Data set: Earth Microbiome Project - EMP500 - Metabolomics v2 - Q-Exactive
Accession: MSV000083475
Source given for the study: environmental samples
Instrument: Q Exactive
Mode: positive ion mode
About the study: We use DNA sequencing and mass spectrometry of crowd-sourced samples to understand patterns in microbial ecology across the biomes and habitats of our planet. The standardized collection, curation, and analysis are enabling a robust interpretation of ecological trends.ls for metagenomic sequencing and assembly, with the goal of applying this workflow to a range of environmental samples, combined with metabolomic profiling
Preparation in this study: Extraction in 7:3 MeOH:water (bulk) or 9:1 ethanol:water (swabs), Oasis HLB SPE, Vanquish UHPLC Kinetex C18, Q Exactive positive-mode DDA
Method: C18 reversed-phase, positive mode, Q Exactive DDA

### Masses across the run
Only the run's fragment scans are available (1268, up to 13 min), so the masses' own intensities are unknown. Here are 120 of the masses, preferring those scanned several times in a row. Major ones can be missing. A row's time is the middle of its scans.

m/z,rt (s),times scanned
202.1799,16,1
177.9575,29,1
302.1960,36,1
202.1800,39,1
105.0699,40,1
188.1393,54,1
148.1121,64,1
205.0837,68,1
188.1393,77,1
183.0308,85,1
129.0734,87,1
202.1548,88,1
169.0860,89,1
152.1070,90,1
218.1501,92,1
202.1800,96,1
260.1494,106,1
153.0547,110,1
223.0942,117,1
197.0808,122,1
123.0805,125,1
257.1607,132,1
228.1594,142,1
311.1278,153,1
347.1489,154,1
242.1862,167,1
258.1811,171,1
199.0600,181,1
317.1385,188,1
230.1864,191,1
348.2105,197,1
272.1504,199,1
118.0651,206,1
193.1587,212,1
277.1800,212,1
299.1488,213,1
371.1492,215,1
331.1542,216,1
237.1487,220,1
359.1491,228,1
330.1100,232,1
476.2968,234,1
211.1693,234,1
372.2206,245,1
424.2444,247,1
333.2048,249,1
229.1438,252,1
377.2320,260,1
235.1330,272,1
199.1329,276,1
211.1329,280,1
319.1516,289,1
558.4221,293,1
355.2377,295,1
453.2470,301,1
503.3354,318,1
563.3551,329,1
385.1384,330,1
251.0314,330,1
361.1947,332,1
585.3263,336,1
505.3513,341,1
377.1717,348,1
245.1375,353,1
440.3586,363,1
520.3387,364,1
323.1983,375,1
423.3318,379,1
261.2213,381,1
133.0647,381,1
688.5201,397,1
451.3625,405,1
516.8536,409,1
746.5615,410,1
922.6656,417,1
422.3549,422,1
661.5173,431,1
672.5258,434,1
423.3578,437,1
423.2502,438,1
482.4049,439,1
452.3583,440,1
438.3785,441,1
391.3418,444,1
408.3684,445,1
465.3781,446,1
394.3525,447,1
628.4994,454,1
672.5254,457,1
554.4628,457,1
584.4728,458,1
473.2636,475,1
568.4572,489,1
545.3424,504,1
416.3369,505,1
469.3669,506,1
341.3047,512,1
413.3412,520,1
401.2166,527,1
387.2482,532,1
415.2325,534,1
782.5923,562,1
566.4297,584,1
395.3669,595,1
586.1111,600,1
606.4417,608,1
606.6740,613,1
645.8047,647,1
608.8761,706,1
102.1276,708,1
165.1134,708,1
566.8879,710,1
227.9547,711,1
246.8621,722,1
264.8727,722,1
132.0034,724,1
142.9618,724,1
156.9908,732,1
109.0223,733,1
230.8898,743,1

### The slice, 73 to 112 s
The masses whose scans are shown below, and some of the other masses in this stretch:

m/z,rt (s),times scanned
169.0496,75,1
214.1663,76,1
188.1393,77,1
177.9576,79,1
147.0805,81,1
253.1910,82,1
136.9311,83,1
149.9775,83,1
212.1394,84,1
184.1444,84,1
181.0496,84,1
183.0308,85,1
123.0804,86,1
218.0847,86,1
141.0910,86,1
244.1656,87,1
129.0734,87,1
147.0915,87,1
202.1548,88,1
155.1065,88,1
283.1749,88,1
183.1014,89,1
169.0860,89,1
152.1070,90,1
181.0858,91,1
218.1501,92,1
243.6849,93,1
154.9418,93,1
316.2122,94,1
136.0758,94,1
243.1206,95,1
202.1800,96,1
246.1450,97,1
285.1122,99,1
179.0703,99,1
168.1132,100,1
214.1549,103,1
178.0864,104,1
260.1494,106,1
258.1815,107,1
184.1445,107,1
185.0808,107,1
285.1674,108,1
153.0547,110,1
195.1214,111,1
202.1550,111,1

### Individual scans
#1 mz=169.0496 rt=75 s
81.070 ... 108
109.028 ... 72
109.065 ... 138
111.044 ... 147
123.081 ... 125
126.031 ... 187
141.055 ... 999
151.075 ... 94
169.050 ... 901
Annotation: The ion is C8H9O4+. (p = 1.00). Class: Organooxygen compounds.
Peak assignments: 81.070: C6H9+ (loss of C2O4); 109.028: C6H5O2+ (loss of C2H4O2); 111.044: C6H7O2+ (loss of C2H2O2); 126.031: C6H6O3+•; 141.055: C7H9O3+ (loss of CO); 169.050: C8H9O4+ precursor

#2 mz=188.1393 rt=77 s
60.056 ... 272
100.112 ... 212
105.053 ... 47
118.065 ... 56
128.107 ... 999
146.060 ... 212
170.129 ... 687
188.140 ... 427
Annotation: C8H18N3O2+; most likely C8H17N3O2 as [M+H]+. No structure assigned. (p = 0.89).
Structure candidates for C8H17N3O2 [M+H]+, most likely first: 2-(diaminomethylideneamino)heptanoic acid, CCCCCC(N=C(N)N)C(=O)O: 0.19; 5-(diaminomethylideneamino)-2-ethylpentanoic acid, CCC(CCCN=C(N)N)C(=O)O: 0.03; other: 0.78
Peak assignments: 100.112: C6H14N+ (loss of C2H4N2O2); 128.107: C7H14NO+ (loss of CH4N2O); 170.129: C8H16N3O+ (loss of H2O); 188.140: C8H18N3O2+ precursor

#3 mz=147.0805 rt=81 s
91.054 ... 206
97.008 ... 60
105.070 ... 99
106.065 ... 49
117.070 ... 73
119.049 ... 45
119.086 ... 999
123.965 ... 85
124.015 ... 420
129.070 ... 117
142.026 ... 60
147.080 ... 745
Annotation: The ion is C10H11O+. (p = 1.00).
Peak assignments: 91.054: C7H7+ (loss of C3H4O); 105.070: C8H9+ (loss of C2H2O); 117.070: C9H9+ (loss of CH2O); 119.049: C8H7O+ (loss of C2H4); 119.086: C9H11+ (loss of CO); 129.070: C10H9+ (loss of H2O); 147.080: C10H11O+ precursor

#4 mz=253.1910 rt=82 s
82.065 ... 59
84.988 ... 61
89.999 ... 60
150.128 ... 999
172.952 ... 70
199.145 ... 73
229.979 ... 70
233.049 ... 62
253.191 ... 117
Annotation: Tentative composition C14H25N2O2+. (p = 0.74).
Peak assignments: 82.065: C5H8N+; 150.128: C10H16N+; 199.145: C10H19N2O2+ (loss of C4H6); 253.191: C14H25N2O2+ precursor

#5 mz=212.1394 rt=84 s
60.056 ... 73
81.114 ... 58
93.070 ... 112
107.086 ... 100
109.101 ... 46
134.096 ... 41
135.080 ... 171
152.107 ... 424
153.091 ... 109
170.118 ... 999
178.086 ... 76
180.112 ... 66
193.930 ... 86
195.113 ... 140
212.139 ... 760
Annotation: The ion is C10H18N3O2+. (p = 0.97).
Peak assignments: 93.070: C7H9+; 107.086: C8H11+; 109.101: C8H13+; 134.096: C9H12N+ (loss of CH6N2O2); 135.080: C9H11O+ (loss of CH7N3O); 152.107: C9H14NO+ (loss of CH4N2O); 153.091: C9H13O2+ (loss of CH5N3); 170.118: C9H16NO2+ (loss of CH2N2); 180.112: C9H14N3O+ (loss of CH4O); 195.113: C10H15N2O2+ (loss of NH3); 212.139: C10H18N3O2+ precursor

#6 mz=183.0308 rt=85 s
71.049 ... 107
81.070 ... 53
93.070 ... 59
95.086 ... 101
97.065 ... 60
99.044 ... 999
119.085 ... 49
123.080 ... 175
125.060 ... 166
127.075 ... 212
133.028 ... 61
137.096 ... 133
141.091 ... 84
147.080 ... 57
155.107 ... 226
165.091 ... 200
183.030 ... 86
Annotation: Fragments with one fitting formula: 71.049 C4H7O+.

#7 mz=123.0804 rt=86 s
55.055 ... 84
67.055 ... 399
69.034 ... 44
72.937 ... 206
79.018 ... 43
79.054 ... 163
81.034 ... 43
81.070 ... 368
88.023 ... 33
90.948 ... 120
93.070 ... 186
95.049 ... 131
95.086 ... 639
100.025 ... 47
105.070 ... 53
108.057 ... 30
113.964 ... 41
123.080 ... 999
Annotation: The ion is C8H11O+. (p = 1.00).
Peak assignments: 55.055: C4H7+ (loss of C4H4O); 67.055: C5H7+ (loss of C3H4O); 69.034: C4H5O+ (loss of C4H6); 79.018: C5H3O+ (loss of C3H8); 79.054: C6H7+ (loss of C2H4O); 81.034: C5H5O+ (loss of C3H6); 81.070: C6H9+ (loss of C2H2O); 93.070: C7H9+ (loss of CH2O); 95.049: C6H7O+ (loss of C2H4); 95.086: C7H11+ (loss of CO); 105.070: C8H9+ (loss of H2O); 123.080: C8H11O+ precursor

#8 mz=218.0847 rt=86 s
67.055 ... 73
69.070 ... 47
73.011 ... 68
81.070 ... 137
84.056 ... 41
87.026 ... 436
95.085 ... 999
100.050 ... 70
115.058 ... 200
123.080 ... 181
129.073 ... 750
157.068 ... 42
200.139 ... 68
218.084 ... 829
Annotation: The ion is C9H16NO3S+. (p = 0.99).
Peak assignments: 67.055: C5H7+; 69.070: C5H9+; 73.011: C3H5S+; 81.070: C6H9+; 87.026: C4H7S+; 95.085: C7H11+; 115.058: C6H11S+; 123.080: C8H11O+ (loss of CH5NO2S); 129.073: C7H13S+ (loss of C2H3NO3); 157.068: C8H13OS+ (loss of CH3NO2); 218.084: C9H16NO3S+ precursor

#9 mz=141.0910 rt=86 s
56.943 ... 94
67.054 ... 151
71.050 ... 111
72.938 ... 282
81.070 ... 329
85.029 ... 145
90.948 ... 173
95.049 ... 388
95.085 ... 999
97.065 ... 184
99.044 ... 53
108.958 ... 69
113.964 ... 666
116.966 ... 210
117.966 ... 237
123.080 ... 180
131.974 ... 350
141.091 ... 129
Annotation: The ion is C8H13O2+. (p = 0.99).
Peak assignments: 67.054: C5H7+ (loss of C3H6O2); 71.050: C4H7O+ (loss of C4H6O); 81.070: C6H9+ (loss of C2H4O2); 85.029: C4H5O2+ (loss of C4H8); 95.049: C6H7O+ (loss of C2H6O); 95.085: C7H11+ (loss of CH2O2); 97.065: C6H9O+ (loss of C2H4O); 99.044: C5H7O2+ (loss of C3H6); 123.080: C8H11O+ (loss of H2O); 141.091: C8H13O2+ precursor

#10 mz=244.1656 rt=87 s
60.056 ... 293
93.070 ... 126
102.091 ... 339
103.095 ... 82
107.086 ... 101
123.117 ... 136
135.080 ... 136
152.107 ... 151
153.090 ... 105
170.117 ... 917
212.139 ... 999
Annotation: Tentative composition C11H22N3O3+. (p = 0.51).
Peak assignments: 93.070: C7H9+; 102.091: C5H12NO+; 107.086: C8H11+; 123.117: C9H15+; 135.080: C9H11O+; 152.107: C9H14NO+ (loss of C2H8N2O2); 153.090: C9H13O2+ (loss of C2H9N3O); 170.117: C9H16NO2+ (loss of C2H6N2O); 212.139: C10H18N3O2+ (loss of CH4O)

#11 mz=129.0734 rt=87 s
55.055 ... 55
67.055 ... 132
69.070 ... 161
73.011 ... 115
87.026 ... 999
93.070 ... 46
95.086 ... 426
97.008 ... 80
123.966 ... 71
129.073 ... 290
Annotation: The ion is C7H13S+. (p = 1.00).
Peak assignments: 55.055: C4H7+ (loss of C3H6S); 67.055: C5H7+ (loss of C2H6S); 69.070: C5H9+ (loss of C2H4S); 73.011: C3H5S+ (loss of C4H8); 87.026: C4H7S+ (loss of C3H6); 93.070: C7H9+; 95.086: C7H11+ (loss of H2S); 129.073: C7H13S+ precursor

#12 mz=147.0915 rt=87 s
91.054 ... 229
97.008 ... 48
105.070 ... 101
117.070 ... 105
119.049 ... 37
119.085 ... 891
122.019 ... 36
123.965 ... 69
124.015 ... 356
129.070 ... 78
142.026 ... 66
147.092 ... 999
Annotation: C9H11N2+; most likely C9H10N2 as [M+H]+. No structure assigned.

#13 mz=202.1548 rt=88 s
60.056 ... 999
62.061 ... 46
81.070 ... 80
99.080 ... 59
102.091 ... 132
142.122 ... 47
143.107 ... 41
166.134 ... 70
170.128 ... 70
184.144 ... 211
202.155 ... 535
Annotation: C9H20N3O2+; most likely C9H19N3O2 as [M+H]+. No structure assigned. (p = 0.86).
Peak assignments: 81.070: C6H9+; 99.080: C6H11O+; 102.091: C5H12NO+; 142.122: C8H16NO+ (loss of CH4N2O); 143.107: C8H15O2+ (loss of CH5N3); 166.134: C9H16N3+ (loss of 2 H2O); 170.128: C8H16N3O+ (loss of CH4O); 184.144: C9H18N3O+ (loss of H2O); 202.155: C9H20N3O2+ precursor

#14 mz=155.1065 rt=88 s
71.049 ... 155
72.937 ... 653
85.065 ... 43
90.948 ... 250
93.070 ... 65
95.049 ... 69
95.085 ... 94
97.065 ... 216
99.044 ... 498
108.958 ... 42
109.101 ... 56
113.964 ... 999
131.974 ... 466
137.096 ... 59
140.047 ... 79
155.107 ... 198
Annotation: C9H15O2+; most likely C9H14O2 as [M+H]+. No structure assigned. Some main peaks are unassigned, so the spectrum may be mixed.

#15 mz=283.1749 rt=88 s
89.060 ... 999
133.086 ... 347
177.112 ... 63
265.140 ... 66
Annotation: C12H26O7, seen as [M+H]+. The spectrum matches Hexaethylene glycol, OCCOCCOCCOCCOCCOCCO (MSI level 2). Compound class: Organic oxygen compounds / Organooxygen compounds.
Peak assignments: 89.060: C4H9O2+ from *CCOCCO; 133.086: C6H13O3+ from *CCOCCOCCO; 177.112: C8H17O4+ from *CCOCCOCCOCCO

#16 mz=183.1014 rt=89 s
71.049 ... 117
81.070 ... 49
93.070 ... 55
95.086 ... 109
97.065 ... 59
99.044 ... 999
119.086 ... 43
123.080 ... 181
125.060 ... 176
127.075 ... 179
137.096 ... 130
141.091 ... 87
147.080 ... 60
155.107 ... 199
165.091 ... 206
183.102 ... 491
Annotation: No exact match. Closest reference: 4-Hydroxy-6-methyl-2-pyrone, Cc1cc(O)cc(=O)o1 ([M+H]+ 127.0390), shifted by +56.0626 (+C4H8). (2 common, 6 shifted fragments) That gives C10H14O3 ([M+H]+). The scaffold is a hypothesis.
Peak assignments: 71.049: C4H7O+; 99.044: C5H7O2+ (loss of C5H8O); 123.080: C8H11O+ (loss of C2H4O2); 125.060: C7H9O2+ (loss of C3H6O); 137.096: C9H13O+ (loss of CH2O2); 141.091: C8H13O2+ (loss of C2H2O); 155.107: C9H15O2+ (loss of CO); 165.091: C10H13O2+ (loss of H2O); 183.102: C10H15O3+ precursor

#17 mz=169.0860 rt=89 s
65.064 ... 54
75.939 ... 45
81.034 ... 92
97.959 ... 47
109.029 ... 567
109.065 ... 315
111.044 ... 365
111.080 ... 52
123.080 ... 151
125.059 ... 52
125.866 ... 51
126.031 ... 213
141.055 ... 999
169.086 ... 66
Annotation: The ion is C9H13O3+. (p = 1.00).
Peak assignments: 81.034: C5H5O+ (loss of C4H8O2); 109.029: C6H5O2+ (loss of C3H8O); 109.065: C7H9O+ (loss of C2H4O2); 111.044: C6H7O2+ (loss of C3H6O); 111.080: C7H11O+ (loss of C2H2O2); 123.080: C8H11O+ (loss of CH2O2); 125.059: C7H9O2+ (loss of C2H4O); 126.031: C6H6O3+•; 141.055: C7H9O3+ (loss of C2H4); 169.086: C9H13O3+ precursor

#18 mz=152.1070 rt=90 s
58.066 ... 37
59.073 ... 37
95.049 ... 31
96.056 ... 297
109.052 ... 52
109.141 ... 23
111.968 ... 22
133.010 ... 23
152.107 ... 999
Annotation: Tentative composition C9H14NO+. This scan alone may not settle the call.

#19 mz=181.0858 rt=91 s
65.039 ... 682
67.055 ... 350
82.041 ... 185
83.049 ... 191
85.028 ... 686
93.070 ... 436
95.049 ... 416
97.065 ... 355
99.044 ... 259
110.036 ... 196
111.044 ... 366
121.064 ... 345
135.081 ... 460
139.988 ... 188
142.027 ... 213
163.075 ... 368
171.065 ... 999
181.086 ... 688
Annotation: The ion is C10H13O3+. Possibly formed in the source. (p = 0.99).
Peak assignments: 65.039: C5H5+; 67.055: C5H7+; 83.049: C5H7O+ (loss of C5H6O2); 85.028: C4H5O2+ (loss of C6H8O); 93.070: C7H9+ (loss of C3H4O3); 95.049: C6H7O+ (loss of C4H6O2); 97.065: C6H9O+ (loss of C4H4O2); 99.044: C5H7O2+ (loss of C5H6O); 110.036: C6H6O2+•; 111.044: C6H7O2+ (loss of C4H6O); 121.064: C8H9O+ (loss of C2H4O2); 135.081: C9H11O+ (loss of CH2O2); 163.075: C10H11O2+ (loss of H2O); 181.086: C10H13O3+ precursor

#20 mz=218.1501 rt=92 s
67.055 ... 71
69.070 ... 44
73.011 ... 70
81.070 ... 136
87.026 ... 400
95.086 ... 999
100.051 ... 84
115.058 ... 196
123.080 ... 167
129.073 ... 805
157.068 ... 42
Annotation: Tentative composition C9H20N3O3+.

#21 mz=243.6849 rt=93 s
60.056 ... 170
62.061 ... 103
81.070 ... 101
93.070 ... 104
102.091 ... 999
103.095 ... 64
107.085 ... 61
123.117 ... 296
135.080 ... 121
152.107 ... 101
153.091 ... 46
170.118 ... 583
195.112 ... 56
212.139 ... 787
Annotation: No annotation.

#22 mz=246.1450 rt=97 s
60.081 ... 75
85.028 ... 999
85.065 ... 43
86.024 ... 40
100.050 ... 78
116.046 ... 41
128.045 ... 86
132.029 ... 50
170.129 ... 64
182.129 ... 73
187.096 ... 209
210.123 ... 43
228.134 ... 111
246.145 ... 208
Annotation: Tentative composition C10H20N3O4+. (p = 0.52).
Peak assignments: 60.081: C3H10N+; 85.028: C4H5O2+; 85.065: C5H9O+; 86.024: C3H4NO2+; 100.050: C3H6N3O+; 116.046: C3H6N3O2+; 128.045: C4H6N3O2+; 132.029: C4H6NO4+; 170.129: C8H16N3O+ (loss of C2H4O3); 182.129: C9H16N3O+ (loss of CH2O2 + H2O); 187.096: C9H15O4+ (loss of CH5N3); 210.123: C10H16N3O2+ (loss of 2 H2O); 228.134: C10H18N3O3+ (loss of H2O); 246.145: C10H20N3O4+ precursor

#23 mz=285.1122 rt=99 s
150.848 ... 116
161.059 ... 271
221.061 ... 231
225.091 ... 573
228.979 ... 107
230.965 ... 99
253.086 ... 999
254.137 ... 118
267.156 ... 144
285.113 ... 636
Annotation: The ion is C17H17O4+. (p = 1.00).
Peak assignments: 161.059: C10H9O2+; 225.091: C15H13O2+ (loss of C2H4O2); 253.086: C16H13O3+ (loss of CH4O); 285.113: C17H17O4+ precursor

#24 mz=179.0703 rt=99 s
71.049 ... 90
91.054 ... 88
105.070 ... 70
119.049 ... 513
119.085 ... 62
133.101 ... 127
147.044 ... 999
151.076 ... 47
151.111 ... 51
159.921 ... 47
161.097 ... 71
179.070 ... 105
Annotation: The ion is C10H11O3+. (p = 1.00). Class: Cinnamic acids and derivatives.
Peak assignments: 71.049: C4H7O+; 91.054: C7H7+ (loss of C3H4O3); 105.070: C8H9+ (loss of C2H2O3); 119.049: C8H7O+ (loss of C2H4O2); 147.044: C9H7O2+ (loss of CH4O); 151.076: C9H11O2+ (loss of CO); 179.070: C10H11O3+ precursor

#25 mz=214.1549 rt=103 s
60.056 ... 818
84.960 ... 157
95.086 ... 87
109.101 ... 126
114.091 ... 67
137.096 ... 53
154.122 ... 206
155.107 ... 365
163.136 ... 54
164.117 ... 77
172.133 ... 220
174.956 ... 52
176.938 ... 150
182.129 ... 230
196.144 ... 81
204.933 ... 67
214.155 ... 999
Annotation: The ion is C10H20N3O2+. (p = 0.95).
Peak assignments: 95.086: C7H11+; 109.101: C8H13+; 114.091: C6H12NO+; 137.096: C9H13O+ (loss of CH7N3O); 154.122: C9H16NO+ (loss of CH4N2O); 155.107: C9H15O2+ (loss of CH5N3); 164.117: C9H14N3+; 172.133: C9H18NO2+ (loss of CH2N2); 182.129: C9H16N3O+ (loss of CH4O); 196.144: C10H18N3O+ (loss of H2O); 214.155: C10H20N3O2+ precursor

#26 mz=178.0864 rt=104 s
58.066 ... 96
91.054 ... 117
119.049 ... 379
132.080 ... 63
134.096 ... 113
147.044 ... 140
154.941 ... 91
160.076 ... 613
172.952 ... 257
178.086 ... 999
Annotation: The ion is C10H12NO2+. (p = 0.99).
Peak assignments: 58.066: C3H8N+; 91.054: C7H7+ (loss of C3H5NO2); 119.049: C8H7O+ (loss of C2H5NO); 132.080: C9H10N+ (loss of CH2O2); 134.096: C9H12N+ (loss of CO2); 147.044: C9H7O2+ (loss of CH5N); 160.076: C10H10NO+ (loss of H2O); 178.086: C10H12NO2+ precursor

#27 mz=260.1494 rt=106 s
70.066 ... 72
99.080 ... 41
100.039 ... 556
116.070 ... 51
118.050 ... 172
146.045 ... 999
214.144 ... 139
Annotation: C12H22NO5+; most likely C12H21NO5 as [M+H]+. No structure assigned. (p = 0.99). Class: Carboxylic acids and derivatives.
Structure candidates for C12H21NO5 [M+H]+, most likely first: CCCCCC(=O)CC(NC(C)C(=O)O)C(=O)O (in silico): 0.20; other: 0.80
Peak assignments: 70.066: C4H8N+; 99.080: C6H11O+; 100.039: C4H6NO2+; 116.070: C5H10NO2+; 118.050: C4H8NO3+; 146.045: C5H8NO4+; 214.144: C11H20NO3+ (loss of CH2O2)

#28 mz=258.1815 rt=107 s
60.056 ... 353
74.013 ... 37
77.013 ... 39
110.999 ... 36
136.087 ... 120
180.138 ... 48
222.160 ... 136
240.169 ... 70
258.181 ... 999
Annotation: Tentative composition C12H24N3O3+. (p = 0.64).
Peak assignments: 77.013: C4HN2+; 136.087: C7H10N3+; 180.138: C11H18NO+ (loss of CH6N2O2); 222.160: C12H20N3O+ (loss of 2 H2O); 258.181: C12H24N3O3+ precursor

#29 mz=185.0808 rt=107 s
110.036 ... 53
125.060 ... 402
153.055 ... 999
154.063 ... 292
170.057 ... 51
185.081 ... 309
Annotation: Putatively 3,4,5-Trimethoxyphenol (C9H12O4, [M+H]+): COc1cc(O)cc(OC)c1OC. Compound class: Benzenoids / Phenols.
Peak assignments: 125.060: C7H9O2+ (loss of C2H4O2); 153.055: C8H9O3+ (loss of CH4O); 154.063: C8H10O3+•; 185.081: C9H13O4+ precursor

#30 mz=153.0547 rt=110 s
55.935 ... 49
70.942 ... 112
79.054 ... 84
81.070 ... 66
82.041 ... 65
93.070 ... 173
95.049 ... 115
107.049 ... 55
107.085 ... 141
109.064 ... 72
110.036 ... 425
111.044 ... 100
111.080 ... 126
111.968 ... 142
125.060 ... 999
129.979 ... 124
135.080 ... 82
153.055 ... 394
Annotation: The ion is C8H9O3+. Possibly formed in the source. (p = 1.00).
Peak assignments: 79.054: C6H7+ (loss of C2H2O3); 81.070: C6H9+ (loss of C2O3); 95.049: C6H7O+ (loss of C2H2O2); 107.049: C7H7O+ (loss of CH2O2); 109.064: C7H9O+ (loss of CO2); 110.036: C6H6O2+•; 111.044: C6H7O2+ (loss of C2H2O); 125.060: C7H9O2+ (loss of CO); 153.055: C8H9O3+ precursor

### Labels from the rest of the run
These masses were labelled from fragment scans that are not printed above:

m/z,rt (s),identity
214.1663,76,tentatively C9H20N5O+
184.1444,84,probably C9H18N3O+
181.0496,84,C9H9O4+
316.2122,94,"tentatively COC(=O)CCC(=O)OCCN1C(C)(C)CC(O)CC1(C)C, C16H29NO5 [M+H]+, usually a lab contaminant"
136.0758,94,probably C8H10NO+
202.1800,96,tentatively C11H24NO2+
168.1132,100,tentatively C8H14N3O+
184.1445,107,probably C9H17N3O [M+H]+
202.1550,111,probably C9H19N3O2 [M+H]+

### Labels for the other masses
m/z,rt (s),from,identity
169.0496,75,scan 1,C8H9O4+
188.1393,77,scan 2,probably C8H17N3O2 [M+H]+
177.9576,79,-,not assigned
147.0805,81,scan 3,C10H11O+
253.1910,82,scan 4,tentatively C14H25N2O2+
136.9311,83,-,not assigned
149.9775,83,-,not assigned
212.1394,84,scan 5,C10H18N3O2+
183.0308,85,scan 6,not assigned
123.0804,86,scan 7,C8H11O+
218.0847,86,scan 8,C9H16NO3S+
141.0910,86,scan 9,C8H13O2+
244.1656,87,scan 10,tentatively C11H22N3O3+
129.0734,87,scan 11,C7H13S+
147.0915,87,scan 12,probably C9H10N2 [M+H]+
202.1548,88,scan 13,probably C9H19N3O2 [M+H]+
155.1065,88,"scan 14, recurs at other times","probably C9H14O2 [M+H]+ (the spectrum may be mixed) (perhaps background, or a peak's tail)"
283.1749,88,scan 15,"putatively Hexaethylene glycol, C12H26O7 [M+H]+, usually a lab contaminant"
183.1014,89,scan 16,probably C10H14O3 [M+H]+
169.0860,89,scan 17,C9H13O3+
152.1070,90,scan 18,tentatively C9H14NO+
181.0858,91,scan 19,C10H13O3+
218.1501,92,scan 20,tentatively C9H20N3O3+
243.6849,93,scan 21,not assigned
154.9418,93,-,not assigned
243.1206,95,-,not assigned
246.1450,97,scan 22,tentatively C10H20N3O4+
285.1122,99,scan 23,C17H17O4+
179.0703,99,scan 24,C10H11O3+
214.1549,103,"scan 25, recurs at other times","C10H20N3O2+ (perhaps background, or a peak's tail)"
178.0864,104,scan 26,C10H12NO2+
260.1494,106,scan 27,probably C12H21NO5 [M+H]+
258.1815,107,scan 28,tentatively C12H24N3O3+
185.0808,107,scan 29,"putatively 3,4,5-Trimethoxyphenol, C9H12O4 [M+H]+"
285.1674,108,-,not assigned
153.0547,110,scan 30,C8H9O3+
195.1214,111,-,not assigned